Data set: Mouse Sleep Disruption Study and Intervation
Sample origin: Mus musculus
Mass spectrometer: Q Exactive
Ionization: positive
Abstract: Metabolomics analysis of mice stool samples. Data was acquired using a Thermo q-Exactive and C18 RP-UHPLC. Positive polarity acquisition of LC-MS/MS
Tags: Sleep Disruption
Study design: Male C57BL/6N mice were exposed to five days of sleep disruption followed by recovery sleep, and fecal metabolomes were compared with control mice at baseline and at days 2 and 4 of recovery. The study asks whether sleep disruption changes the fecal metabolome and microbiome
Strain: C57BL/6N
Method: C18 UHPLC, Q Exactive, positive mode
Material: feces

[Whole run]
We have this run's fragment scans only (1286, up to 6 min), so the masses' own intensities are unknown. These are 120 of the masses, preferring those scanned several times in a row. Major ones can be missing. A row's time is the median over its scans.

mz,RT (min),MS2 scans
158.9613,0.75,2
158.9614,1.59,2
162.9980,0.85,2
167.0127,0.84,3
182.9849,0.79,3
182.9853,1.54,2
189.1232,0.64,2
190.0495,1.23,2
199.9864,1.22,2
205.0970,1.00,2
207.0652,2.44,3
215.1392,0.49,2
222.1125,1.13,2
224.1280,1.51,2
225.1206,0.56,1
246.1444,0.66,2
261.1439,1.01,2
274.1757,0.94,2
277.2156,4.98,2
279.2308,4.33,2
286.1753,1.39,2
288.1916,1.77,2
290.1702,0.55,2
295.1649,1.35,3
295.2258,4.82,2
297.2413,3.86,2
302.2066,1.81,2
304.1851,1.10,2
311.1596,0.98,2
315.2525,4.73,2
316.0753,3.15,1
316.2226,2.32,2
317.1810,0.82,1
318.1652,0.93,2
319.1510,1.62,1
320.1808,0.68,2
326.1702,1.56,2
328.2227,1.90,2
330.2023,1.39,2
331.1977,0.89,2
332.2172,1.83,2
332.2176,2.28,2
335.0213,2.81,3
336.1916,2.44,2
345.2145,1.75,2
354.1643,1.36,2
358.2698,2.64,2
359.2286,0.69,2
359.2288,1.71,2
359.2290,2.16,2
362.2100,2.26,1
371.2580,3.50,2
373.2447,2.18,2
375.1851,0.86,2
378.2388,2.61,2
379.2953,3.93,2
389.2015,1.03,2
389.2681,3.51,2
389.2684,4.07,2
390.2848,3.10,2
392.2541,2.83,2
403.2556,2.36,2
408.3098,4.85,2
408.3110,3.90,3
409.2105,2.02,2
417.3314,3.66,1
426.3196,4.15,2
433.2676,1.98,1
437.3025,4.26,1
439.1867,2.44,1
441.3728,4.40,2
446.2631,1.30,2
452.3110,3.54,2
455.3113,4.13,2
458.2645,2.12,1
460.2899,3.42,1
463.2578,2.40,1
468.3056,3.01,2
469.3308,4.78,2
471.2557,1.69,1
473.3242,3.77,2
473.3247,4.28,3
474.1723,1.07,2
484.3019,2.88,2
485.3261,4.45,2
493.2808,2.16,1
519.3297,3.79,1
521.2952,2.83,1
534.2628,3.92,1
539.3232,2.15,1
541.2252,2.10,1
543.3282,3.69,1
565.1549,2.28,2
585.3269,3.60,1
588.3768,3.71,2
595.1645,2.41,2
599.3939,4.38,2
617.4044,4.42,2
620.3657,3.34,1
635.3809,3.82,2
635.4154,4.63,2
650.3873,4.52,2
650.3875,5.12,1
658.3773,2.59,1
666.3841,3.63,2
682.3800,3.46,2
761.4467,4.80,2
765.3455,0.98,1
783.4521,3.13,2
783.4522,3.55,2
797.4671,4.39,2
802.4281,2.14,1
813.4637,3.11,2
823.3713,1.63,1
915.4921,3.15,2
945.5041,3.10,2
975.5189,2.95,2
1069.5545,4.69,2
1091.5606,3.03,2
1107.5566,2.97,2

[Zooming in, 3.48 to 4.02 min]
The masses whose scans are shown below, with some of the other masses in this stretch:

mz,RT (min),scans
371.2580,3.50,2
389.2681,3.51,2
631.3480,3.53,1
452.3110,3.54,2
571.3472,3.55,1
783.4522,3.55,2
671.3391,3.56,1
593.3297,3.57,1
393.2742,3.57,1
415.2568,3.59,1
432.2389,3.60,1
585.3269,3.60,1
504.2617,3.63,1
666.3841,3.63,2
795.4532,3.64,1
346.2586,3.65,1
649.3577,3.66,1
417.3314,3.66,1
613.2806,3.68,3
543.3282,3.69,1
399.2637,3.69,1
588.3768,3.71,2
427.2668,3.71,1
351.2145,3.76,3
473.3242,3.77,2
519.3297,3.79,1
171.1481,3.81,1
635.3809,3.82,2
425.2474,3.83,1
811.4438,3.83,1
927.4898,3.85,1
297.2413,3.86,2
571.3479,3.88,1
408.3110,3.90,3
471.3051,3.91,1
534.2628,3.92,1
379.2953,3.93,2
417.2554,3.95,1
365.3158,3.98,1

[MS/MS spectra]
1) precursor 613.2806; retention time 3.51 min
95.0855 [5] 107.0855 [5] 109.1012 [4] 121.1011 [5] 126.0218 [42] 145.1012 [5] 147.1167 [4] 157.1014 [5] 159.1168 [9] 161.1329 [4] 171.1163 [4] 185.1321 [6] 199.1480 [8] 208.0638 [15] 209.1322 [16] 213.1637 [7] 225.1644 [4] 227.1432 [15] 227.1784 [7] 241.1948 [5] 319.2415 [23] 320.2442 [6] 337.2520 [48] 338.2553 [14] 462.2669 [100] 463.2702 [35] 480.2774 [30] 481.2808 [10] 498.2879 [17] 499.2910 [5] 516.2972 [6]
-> [M+NH4]+ of C26H45NO10S2; a weak lead is 3-Sulfocholyltaurine, CC(CCC(=O)NCCS(=O)(=O)O)C1CCC2C3C(O)CC4CC(OS(=O)(=O)O)CCC4(C)C3CC(O)C12C or something close to it. Estimated probability 0.52. Class: Steroids and steroid derivatives.
Candidates for C26H45NO10S2 [M+NH4]+, with the chance of each:
  3-Sulfocholyltaurine, CC(CCC(=O)NCCS(=O)(=O)O)C1CCC2C3C(O)CC4CC(OS(=O)(=O)O)CCC4(C)C3CC(O)C12C, p=0.24
  CC(CCC(=O)NCCS(=O)(=O)O)C1CCC2C3C(OS(=O)(=O)O)CC4CC(O)CCC4(C)C3CC(O)C12C, p=0.14
  CC(CCC(=O)NCCS(=O)(=O)O)C1CCC2C3C(O)CC4CC(O)CCC4(C)C3CC(OS(=O)(=O)O)C12C (in silico), p=0.03
  something else, p=0.59
Peaks:
  516.2972 C26H46NO7S+
  480.2774 C22H42NO10+
  462.2669 C22H40NO9+
  241.1948 C18H25+
  227.1784 C17H23+
  227.1432 C16H19O+
  225.1644 C17H21+
  213.1637 C16H21+
  208.0638 C7H14NO4S+
  199.1480 C15H19+
  185.1321 C14H17+
  171.1163 C13H15+
  161.1329 C12H17+
  159.1168 C12H15+
  157.1014 C12H13+
  147.1167 C11H15+
  145.1012 C11H13+
  126.0218 C2H8NO3S+
  121.1011 C9H13+
  109.1012 C8H13+
  107.0855 C8H11+
  95.0855 C7H11+

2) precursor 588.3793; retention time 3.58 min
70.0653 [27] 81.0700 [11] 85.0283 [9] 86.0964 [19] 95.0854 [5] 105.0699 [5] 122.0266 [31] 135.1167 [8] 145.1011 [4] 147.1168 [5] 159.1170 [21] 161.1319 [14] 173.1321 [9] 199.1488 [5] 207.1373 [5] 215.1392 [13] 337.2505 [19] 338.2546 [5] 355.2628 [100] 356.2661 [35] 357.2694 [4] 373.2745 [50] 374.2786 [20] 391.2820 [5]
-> By mass alone: 173.1321 C13H17+, 161.1319 C12H17+, 159.1170 C12H15+, 135.1167 C10H15+, 95.0854 C7H11+, 86.0964 C5H12N+, 85.0283 C4H5O2+, 81.0700 C6H9+, 70.0653 C4H8N+. Candidate ion formulas, none certain: C36H50N3O4+ 0.10. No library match.

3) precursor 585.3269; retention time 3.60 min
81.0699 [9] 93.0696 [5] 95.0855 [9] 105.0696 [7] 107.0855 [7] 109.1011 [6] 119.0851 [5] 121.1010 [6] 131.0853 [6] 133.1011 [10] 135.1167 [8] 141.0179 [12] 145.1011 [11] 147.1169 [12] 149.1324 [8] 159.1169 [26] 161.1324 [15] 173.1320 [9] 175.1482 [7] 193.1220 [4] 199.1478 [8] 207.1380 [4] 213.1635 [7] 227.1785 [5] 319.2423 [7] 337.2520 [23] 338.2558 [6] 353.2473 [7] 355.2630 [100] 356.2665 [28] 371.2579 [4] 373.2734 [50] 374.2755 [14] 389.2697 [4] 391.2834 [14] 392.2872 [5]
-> C30H49O11+; most likely C30H48O11 as [M+H]+. No structure assigned. Estimated probability 0.71. Class: Steroids and steroid derivatives.
Candidates for C30H48O11 [M+H]+, with the chance of each:
  hyocholate 6-O-(beta-glucuronate), CC(CCC(=O)O)C1CCC2C3C(O)C(OC4OC(C(=O)O)C(O)C(O)C4O)C4CC(O)CCC4(C)C3CCC12C, p=0.08
  CC(CCC(=O)O)C1CCC2C3C(OC4OC(C(=O)O)C(O)C(O)C4O)C(O)C4CC(O)CCC4(C)C3CCC12C, p=0.06
  something else, p=0.86
Peaks:
  391.2834 C24H39O4+
  389.2697 C24H37O4+
  373.2734 C24H37O3+
  371.2579 C24H35O3+
  355.2630 C24H35O2+
  319.2423 C24H31+
  227.1785 C17H23+
  213.1635 C16H21+
  207.1380 C13H19O2+
  199.1478 C15H19+
  193.1220 C12H17O2+
  175.1482 C13H19+
  173.1320 C13H17+
  161.1324 C12H17+
  159.1169 C12H15+
  149.1324 C11H17+
  147.1169 C11H15+
  145.1011 C11H13+
  141.0179 C6H5O4+
  135.1167 C10H15+
  133.1011 C10H13+
  131.0853 C10H11+
  121.1010 C9H13+
  119.0851 C9H11+
  109.1011 C8H13+
  107.0855 C8H11+
  105.0696 C8H9+
  95.0855 C7H11+
  93.0696 C7H9+
  81.0699 C6H9+

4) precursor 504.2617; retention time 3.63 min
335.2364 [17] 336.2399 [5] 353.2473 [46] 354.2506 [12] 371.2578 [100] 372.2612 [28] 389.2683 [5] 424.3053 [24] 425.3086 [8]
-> Tentative composition C24H42NO8S+.

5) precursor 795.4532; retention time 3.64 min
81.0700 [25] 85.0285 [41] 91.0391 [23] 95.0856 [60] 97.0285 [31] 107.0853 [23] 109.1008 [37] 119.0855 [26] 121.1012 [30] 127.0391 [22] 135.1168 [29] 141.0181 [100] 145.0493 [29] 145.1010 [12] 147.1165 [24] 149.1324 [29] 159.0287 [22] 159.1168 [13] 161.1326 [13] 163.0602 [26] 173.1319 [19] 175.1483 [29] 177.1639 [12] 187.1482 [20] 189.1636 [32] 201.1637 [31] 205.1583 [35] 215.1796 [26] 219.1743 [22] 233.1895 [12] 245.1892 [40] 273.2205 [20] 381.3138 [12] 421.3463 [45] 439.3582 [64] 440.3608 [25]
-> C42H67O14+; most likely C42H66O14 as [M+H]+. No structure assigned. Estimated probability 0.86. Class: Prenol lipids.
Candidates for C42H66O14 [M+H]+, with the chance of each:
  CC1(C)CC(=O)C2(C)CCC3(C)C(=CCC4C5(C)CCC(OC6OC(C(=O)O)C(O)C(O)C6OC6OC(CO)C(O)C(O)C6O)C(C)(CO)C5CCC43C)C2C1, p=0.14
  something else, p=0.86
Peaks:
  439.3582 C30H47O2+
  421.3463 C30H45O+
  381.3138 C27H41O+
  273.2205 C19H29O+
  245.1892 C17H25O+
  233.1895 C16H25O+
  219.1743 C15H23O+
  215.1796 C16H23+
  205.1583 C14H21O+
  201.1637 C15H21+
  189.1636 C14H21+
  187.1482 C14H19+
  177.1639 C13H21+
  175.1483 C13H19+
  173.1319 C13H17+
  163.0602 C6H11O5+
  161.1326 C12H17+
  159.1168 C12H15+
  159.0287 C6H7O5+
  149.1324 C11H17+
  147.1165 C11H15+
  145.1010 C11H13+
  145.0493 C6H9O4+
  141.0181 C6H5O4+
  135.1168 C10H15+
  127.0391 C6H7O3+
  121.1012 C9H13+
  119.0855 C9H11+
  109.1008 C8H13+
  107.0853 C8H11+
  97.0285 C5H5O2+
  95.0856 C7H11+
  91.0391 C3H7O3+
  85.0285 C4H5O2+
  81.0700 C6H9+

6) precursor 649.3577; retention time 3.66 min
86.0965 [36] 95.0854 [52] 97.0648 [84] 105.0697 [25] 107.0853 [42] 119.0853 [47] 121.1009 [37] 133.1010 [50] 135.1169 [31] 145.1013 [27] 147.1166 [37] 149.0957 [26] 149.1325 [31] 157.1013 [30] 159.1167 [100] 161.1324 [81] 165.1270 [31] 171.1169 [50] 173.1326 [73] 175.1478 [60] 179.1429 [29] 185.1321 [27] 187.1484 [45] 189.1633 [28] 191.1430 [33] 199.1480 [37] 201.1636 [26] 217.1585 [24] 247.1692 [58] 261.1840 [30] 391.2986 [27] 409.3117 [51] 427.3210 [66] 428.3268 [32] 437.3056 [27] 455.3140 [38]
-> By mass alone: 173.1326 C13H17+, 171.1169 C13H15+, 161.1324 C12H17+, 159.1167 C12H15+, 157.1013 C12H13+, 149.1325 C11H17+, 147.1166 C11H15+, 145.1013 C11H13+, 135.1169 C10H15+, 133.1010 C10H13+, 121.1009 C9H13+, 119.0853 C9H11+, 107.0853 C8H11+, 105.0697 C8H9+, 95.0854 C7H11+, 86.0965 C5H12N+. No formula scored well. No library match.

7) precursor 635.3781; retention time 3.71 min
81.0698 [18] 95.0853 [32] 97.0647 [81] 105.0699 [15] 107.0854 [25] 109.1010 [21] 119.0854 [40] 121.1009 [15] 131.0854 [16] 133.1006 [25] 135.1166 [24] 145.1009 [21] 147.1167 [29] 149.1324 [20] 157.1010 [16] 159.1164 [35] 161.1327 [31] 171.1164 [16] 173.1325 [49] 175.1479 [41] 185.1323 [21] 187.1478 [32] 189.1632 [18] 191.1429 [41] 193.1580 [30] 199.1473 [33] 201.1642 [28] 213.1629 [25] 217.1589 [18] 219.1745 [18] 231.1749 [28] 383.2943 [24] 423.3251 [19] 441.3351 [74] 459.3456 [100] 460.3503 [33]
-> The ion is C35H55O10+. Estimated probability 0.94.
Peaks:
  459.3456 C29H47O4+
  441.3351 C29H45O3+
  423.3251 C29H43O2+
  383.2943 C26H39O2+
  231.1749 C16H23O+
  219.1745 C15H23O+
  217.1589 C15H21O+
  213.1629 C16H21+
  201.1642 C15H21+
  199.1473 C15H19+
  193.1580 C13H21O+
  191.1429 C13H19O+
  189.1632 C14H21+
  187.1478 C14H19+
  185.1323 C14H17+
  175.1479 C13H19+
  173.1325 C13H17+
  171.1164 C13H15+
  161.1327 C12H17+
  159.1164 C12H15+
  157.1010 C12H13+
  149.1324 C11H17+
  147.1167 C11H15+
  145.1009 C11H13+
  135.1166 C10H15+
  133.1006 C10H13+
  131.0854 C10H11+
  121.1009 C9H13+
  119.0854 C9H11+
  109.1010 C8H13+
  107.0854 C8H11+
  105.0699 C8H9+
  97.0647 C6H9O+
  95.0853 C7H11+
  81.0698 C6H9+

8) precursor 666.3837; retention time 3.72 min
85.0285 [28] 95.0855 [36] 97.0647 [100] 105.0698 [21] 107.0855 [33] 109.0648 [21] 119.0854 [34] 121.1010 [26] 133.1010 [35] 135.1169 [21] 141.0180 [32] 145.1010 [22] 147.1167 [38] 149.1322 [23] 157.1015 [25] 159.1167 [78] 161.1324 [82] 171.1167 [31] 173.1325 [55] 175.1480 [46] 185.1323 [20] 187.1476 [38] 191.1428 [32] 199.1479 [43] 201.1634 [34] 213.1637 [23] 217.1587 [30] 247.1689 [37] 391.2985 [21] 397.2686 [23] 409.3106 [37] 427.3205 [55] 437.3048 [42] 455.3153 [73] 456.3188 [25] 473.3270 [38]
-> The ion is C35H56NO11+. Estimated probability 0.96.
Peaks:
  473.3270 C29H45O5+
  455.3153 C29H43O4+
  437.3048 C29H41O3+
  427.3205 C28H43O3+
  409.3106 C28H41O2+
  391.2985 C28H39O+
  247.1689 C16H23O2+
  217.1587 C15H21O+
  213.1637 C16H21+
  201.1634 C15H21+
  199.1479 C15H19+
  191.1428 C13H19O+
  187.1476 C14H19+
  185.1323 C14H17+
  175.1480 C13H19+
  173.1325 C13H17+
  171.1167 C13H15+
  161.1324 C12H17+
  159.1167 C12H15+
  157.1015 C12H13+
  149.1322 C11H17+
  147.1167 C11H15+
  145.1010 C11H13+
  141.0180 C6H5O4+
  135.1169 C10H15+
  133.1010 C10H13+
  121.1010 C9H13+
  119.0854 C9H11+
  109.0648 C7H9O+
  107.0855 C8H11+
  105.0698 C8H9+
  97.0647 C6H9O+
  95.0855 C7H11+
  85.0285 C4H5O2+

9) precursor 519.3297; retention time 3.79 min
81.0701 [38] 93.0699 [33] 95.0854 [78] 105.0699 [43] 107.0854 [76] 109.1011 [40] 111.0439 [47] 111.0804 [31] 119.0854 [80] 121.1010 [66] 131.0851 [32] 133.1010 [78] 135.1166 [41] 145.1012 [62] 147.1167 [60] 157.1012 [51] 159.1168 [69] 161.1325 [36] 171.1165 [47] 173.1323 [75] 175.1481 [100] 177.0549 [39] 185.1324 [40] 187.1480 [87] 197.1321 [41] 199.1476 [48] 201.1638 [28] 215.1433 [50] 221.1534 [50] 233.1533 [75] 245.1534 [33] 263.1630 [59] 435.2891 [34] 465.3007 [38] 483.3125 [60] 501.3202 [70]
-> Tentative composition C30H47O7+. Estimated probability 0.88.
Peaks:
  501.3202 C30H45O6+
  483.3125 C30H43O5+
  465.3007 C30H41O4+
  435.2891 C29H39O3+
  263.1630 C16H23O3+
  245.1534 C16H21O2+
  233.1533 C15H21O2+
  221.1534 C14H21O2+
  215.1433 C15H19O+
  201.1638 C15H21+
  199.1476 C15H19+
  197.1321 C15H17+
  187.1480 C14H19+
  185.1324 C14H17+
  177.0549 C10H9O3+
  175.1481 C13H19+
  173.1323 C13H17+
  171.1165 C13H15+
  161.1325 C12H17+
  159.1168 C12H15+
  157.1012 C12H13+
  147.1167 C11H15+
  145.1012 C11H13+
  135.1166 C10H15+
  133.1010 C10H13+
  131.0851 C10H11+
  121.1010 C9H13+
  119.0854 C9H11+
  111.0804 C7H11O+
  111.0439 C6H7O2+
  109.1011 C8H13+
  107.0854 C8H11+
  105.0699 C8H9+
  95.0854 C7H11+
  93.0699 C7H9+
  81.0701 C6H9+

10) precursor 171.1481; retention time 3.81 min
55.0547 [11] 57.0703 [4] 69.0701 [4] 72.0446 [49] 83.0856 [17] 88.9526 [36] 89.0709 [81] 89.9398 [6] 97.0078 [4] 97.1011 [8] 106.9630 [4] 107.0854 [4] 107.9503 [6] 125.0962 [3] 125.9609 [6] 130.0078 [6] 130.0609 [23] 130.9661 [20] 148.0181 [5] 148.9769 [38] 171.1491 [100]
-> The ion is C9H19N2O+. Estimated probability 0.96.
Candidates for C9H18N2O [M+H]+, with the chance of each:
  3-Cyclohexyl-1,1-dimethylurea, CN(C)C(=O)NC1CCCCC1, p=0.37
  something else, p=0.63
Peaks:
  171.1491 C9H19N2O+ precursor
  125.0962 C8H13O+
  107.0854 C8H11+
  97.1011 C7H13+
  89.0709 C3H9N2O+
  83.0856 C6H11+
  72.0446 C3H6NO+
  69.0701 C5H9+
  57.0703 C4H9+
  55.0547 C4H7+

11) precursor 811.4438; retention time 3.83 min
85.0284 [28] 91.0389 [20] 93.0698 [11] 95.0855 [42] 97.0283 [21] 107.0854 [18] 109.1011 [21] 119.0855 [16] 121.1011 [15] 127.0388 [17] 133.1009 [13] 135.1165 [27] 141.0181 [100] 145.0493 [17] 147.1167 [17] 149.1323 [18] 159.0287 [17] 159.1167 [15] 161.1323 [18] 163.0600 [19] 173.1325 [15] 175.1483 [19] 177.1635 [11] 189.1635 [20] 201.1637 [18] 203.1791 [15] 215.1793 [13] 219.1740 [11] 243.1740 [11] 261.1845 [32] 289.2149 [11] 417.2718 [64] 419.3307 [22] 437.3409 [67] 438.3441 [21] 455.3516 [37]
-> Spinasaponin B, CC1(C)CCC2(C(=O)O)CCC3(C)C(=CCC4C5(C)CCC(OC6OC(C(=O)O)C(O)C(OC7OC(CO)C(O)C(O)C7O)C6O)C(C)(CO)C5CCC43C)C2C1 or a close isomer (C42H66O15, [M+H]+). Estimated probability 0.90. Class: Prenol lipids.
Peaks:
  455.3516 C30H47O3+
  437.3409 C30H45O2+
  419.3307 C30H43O+
  289.2149 C19H29O2+
  261.1845 C17H25O2+
  243.1740 C17H23O+
  219.1740 C15H23O+
  215.1793 C16H23+
  203.1791 C15H23+
  201.1637 C15H21+
  189.1635 C14H21+
  177.1635 C13H21+
  175.1483 C13H19+
  173.1325 C13H17+
  163.0600 C6H11O5+
  161.1323 C12H17+
  159.1167 C12H15+
  159.0287 C6H7O5+
  149.1323 C11H17+
  147.1167 C11H15+
  145.0493 C6H9O4+
  141.0181 C6H5O4+
  135.1165 C10H15+
  133.1009 C10H13+
  127.0388 C6H7O3+
  121.1011 C9H13+
  119.0855 C9H11+
  109.1011 C8H13+
  107.0854 C8H11+
  97.0283 C5H5O2+
  95.0855 C7H11+
  93.0698 C7H9+
  91.0389 C3H7O3+
  85.0284 C4H5O2+

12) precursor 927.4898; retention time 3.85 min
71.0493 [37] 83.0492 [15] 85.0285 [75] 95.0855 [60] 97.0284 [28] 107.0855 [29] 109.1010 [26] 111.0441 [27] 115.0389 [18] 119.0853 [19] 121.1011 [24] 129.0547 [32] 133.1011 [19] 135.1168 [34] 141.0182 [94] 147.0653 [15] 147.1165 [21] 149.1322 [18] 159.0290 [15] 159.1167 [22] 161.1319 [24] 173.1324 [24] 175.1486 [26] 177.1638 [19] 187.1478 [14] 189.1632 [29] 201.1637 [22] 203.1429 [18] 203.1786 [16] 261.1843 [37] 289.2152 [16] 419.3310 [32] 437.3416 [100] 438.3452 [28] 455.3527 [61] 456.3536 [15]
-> The ion is C47H75O18+. Estimated probability 0.99.
Peaks:
  455.3527 C30H47O3+
  437.3416 C30H45O2+
  419.3310 C30H43O+
  289.2152 C19H29O2+
  261.1843 C17H25O2+
  203.1786 C15H23+
  203.1429 C14H19O+
  201.1637 C15H21+
  189.1632 C14H21+
  187.1478 C14H19+
  177.1638 C13H21+
  175.1486 C13H19+
  173.1324 C13H17+
  161.1319 C12H17+
  159.1167 C12H15+
  159.0290 C6H7O5+
  149.1322 C11H17+
  147.1165 C11H15+
  147.0653 C6H11O4+
  141.0182 C6H5O4+
  135.1168 C10H15+
  133.1011 C10H13+
  129.0547 C6H9O3+
  121.1011 C9H13+
  119.0853 C9H11+
  115.0389 C5H7O3+
  111.0441 C6H7O2+
  109.1010 C8H13+
  107.0855 C8H11+
  97.0284 C5H5O2+
  95.0855 C7H11+
  85.0285 C4H5O2+
  83.0492 C5H7O+
  71.0493 C4H7O+

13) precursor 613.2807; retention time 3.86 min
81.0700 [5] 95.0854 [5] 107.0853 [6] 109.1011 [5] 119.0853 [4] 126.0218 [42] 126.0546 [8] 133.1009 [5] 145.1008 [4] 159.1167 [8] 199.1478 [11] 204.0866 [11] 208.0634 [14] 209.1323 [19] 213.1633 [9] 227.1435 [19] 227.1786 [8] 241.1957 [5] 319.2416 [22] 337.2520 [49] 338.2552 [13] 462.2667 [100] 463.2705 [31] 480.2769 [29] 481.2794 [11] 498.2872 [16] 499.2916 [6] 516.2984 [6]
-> [M+NH4]+ of C26H45NO10S2; a weak lead is 3-Sulfocholyltaurine, CC(CCC(=O)NCCS(=O)(=O)O)C1CCC2C3C(O)CC4CC(OS(=O)(=O)O)CCC4(C)C3CC(O)C12C or something close to it. Estimated probability 0.52.
Candidates for C26H45NO10S2 [M+NH4]+, with the chance of each:
  3-Sulfocholyltaurine, CC(CCC(=O)NCCS(=O)(=O)O)C1CCC2C3C(O)CC4CC(OS(=O)(=O)O)CCC4(C)C3CC(O)C12C, p=0.23
  CC(CCC(=O)NCCS(=O)(=O)O)C1CCC2C3C(OS(=O)(=O)O)CC4CC(O)CCC4(C)C3CC(O)C12C, p=0.14
  CC(CCC(=O)NCCS(=O)(=O)O)C1CCC2C3C(O)CC4CC(O)CCC4(C)C3CC(OS(=O)(=O)O)C12C (in silico), p=0.03
  something else, p=0.60
Peaks:
  516.2984 C26H46NO7S+
  462.2667 C22H40NO9+
  241.1957 C18H25+
  227.1786 C17H23+
  227.1435 C16H19O+
  213.1633 C16H21+
  208.0634 C7H14NO4S+
  199.1478 C15H19+
  159.1167 C12H15+
  145.1008 C11H13+
  133.1009 C10H13+
  126.0546 C6H8NO2+
  126.0218 C2H8NO3S+
  119.0853 C9H11+
  109.1011 C8H13+
  107.0853 C8H11+
  95.0854 C7H11+
  81.0700 C6H9+

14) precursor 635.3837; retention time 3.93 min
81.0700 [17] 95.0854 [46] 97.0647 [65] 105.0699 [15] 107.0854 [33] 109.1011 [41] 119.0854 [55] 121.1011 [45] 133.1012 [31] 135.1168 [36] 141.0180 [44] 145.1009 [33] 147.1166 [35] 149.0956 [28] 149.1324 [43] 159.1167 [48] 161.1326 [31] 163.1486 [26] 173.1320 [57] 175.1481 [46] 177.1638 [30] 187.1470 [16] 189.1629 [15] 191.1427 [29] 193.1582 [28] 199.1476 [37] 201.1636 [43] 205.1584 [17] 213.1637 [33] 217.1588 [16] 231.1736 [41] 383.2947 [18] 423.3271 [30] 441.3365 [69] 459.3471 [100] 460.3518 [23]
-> By mass alone: 173.1320 C13H17+, 163.1486 C12H19+, 161.1326 C12H17+, 159.1167 C12H15+, 149.1324 C11H17+, 147.1166 C11H15+, 145.1009 C11H13+, 135.1168 C10H15+, 133.1012 C10H13+, 121.1011 C9H13+, 119.0854 C9H11+, 109.1011 C8H13+, 107.0854 C8H11+, 105.0699 C8H9+, 95.0854 C7H11+, 81.0700 C6H9+. Candidate ion formulas, none certain: C39H56O5P+ 0.10. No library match.

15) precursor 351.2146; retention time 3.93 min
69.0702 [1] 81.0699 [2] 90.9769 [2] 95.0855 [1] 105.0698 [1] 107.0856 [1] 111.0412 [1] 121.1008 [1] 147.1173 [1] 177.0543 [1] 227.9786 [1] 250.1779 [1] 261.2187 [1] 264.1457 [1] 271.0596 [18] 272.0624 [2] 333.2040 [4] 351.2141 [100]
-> Tentative composition C18H32NaO5+. This scan alone may not settle the call.

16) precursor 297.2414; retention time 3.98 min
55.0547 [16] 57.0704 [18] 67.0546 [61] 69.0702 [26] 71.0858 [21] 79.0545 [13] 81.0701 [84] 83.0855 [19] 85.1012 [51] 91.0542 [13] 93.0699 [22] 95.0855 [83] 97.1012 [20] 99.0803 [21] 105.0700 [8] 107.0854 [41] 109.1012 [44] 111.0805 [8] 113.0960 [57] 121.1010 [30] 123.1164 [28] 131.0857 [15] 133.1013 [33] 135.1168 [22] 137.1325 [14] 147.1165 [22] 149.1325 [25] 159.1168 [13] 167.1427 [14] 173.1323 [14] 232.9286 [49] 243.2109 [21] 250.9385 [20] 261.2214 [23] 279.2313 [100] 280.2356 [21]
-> A weak lead: FA 18:1;O2, C18H34O4, [M+H-H2O]+. Estimated probability 0.53.
Peaks:
  279.2313 C18H31O2+
  261.2214 C18H29O+
  243.2109 C18H27+
  167.1427 C11H19O+
  159.1168 C12H15+
  149.1325 C11H17+
  147.1165 C11H15+
  137.1325 C10H17+
  135.1168 C10H15+
  133.1013 C10H13+
  131.0857 C10H11+
  123.1164 C9H15+
  121.1010 C9H13+
  113.0960 C7H13O+
  111.0805 C7H11O+
  109.1012 C8H13+
  107.0854 C8H11+
  105.0700 C8H9+
  99.0803 C6H11O+
  97.1012 C7H13+
  95.0855 C7H11+
  93.0699 C7H9+
  91.0542 C7H7+
  85.1012 C6H13+
  83.0855 C6H11+
  81.0701 C6H9+
  79.0545 C6H7+
  71.0858 C5H11+
  69.0702 C5H9+
  67.0546 C5H7+
  57.0704 C4H9+
  55.0547 C4H7+

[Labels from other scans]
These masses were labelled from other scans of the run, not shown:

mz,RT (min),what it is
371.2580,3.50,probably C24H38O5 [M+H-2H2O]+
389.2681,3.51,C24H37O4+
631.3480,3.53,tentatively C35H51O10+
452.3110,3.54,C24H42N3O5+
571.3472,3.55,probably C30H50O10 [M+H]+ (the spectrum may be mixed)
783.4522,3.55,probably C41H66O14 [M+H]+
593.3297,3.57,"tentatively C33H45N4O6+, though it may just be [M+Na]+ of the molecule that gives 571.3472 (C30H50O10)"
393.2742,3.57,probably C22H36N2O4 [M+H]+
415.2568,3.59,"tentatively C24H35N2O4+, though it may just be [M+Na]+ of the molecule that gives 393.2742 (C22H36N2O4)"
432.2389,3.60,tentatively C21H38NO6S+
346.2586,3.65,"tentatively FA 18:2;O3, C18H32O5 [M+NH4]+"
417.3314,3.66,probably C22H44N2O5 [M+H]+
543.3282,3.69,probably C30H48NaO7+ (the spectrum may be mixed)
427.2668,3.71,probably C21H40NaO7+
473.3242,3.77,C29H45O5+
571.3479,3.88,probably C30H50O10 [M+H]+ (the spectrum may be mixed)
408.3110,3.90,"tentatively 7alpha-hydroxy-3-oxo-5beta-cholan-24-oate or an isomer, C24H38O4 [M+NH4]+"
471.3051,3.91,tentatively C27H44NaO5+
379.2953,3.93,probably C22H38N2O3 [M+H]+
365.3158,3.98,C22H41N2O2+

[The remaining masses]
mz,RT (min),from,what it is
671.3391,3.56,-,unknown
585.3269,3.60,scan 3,probably C30H48O11 [M+H]+
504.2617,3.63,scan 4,tentatively C24H42NO8S+
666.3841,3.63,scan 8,C35H56NO11+
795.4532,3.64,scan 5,probably C42H66O14 [M+H]+
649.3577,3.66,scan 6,unknown
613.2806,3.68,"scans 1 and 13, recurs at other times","tentatively 3-Sulfocholyltaurine or an isomer, C26H45NO10S2 [M+NH4]+ (perhaps background, or a peak's tail)"
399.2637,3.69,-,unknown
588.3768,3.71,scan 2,unknown
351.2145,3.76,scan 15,tentatively C18H32NaO5+
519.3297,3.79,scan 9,tentatively C30H47O7+
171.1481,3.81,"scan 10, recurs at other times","C9H19N2O+ (perhaps background, or a peak's tail)"
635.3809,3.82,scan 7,C35H55O10+
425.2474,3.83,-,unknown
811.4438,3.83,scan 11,"Spinasaponin B or an isomer, C42H66O15 [M+H]+"
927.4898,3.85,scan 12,C47H75O18+
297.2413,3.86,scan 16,"tentatively FA 18:1;O2, C18H34O4 [M+H-H2O]+"
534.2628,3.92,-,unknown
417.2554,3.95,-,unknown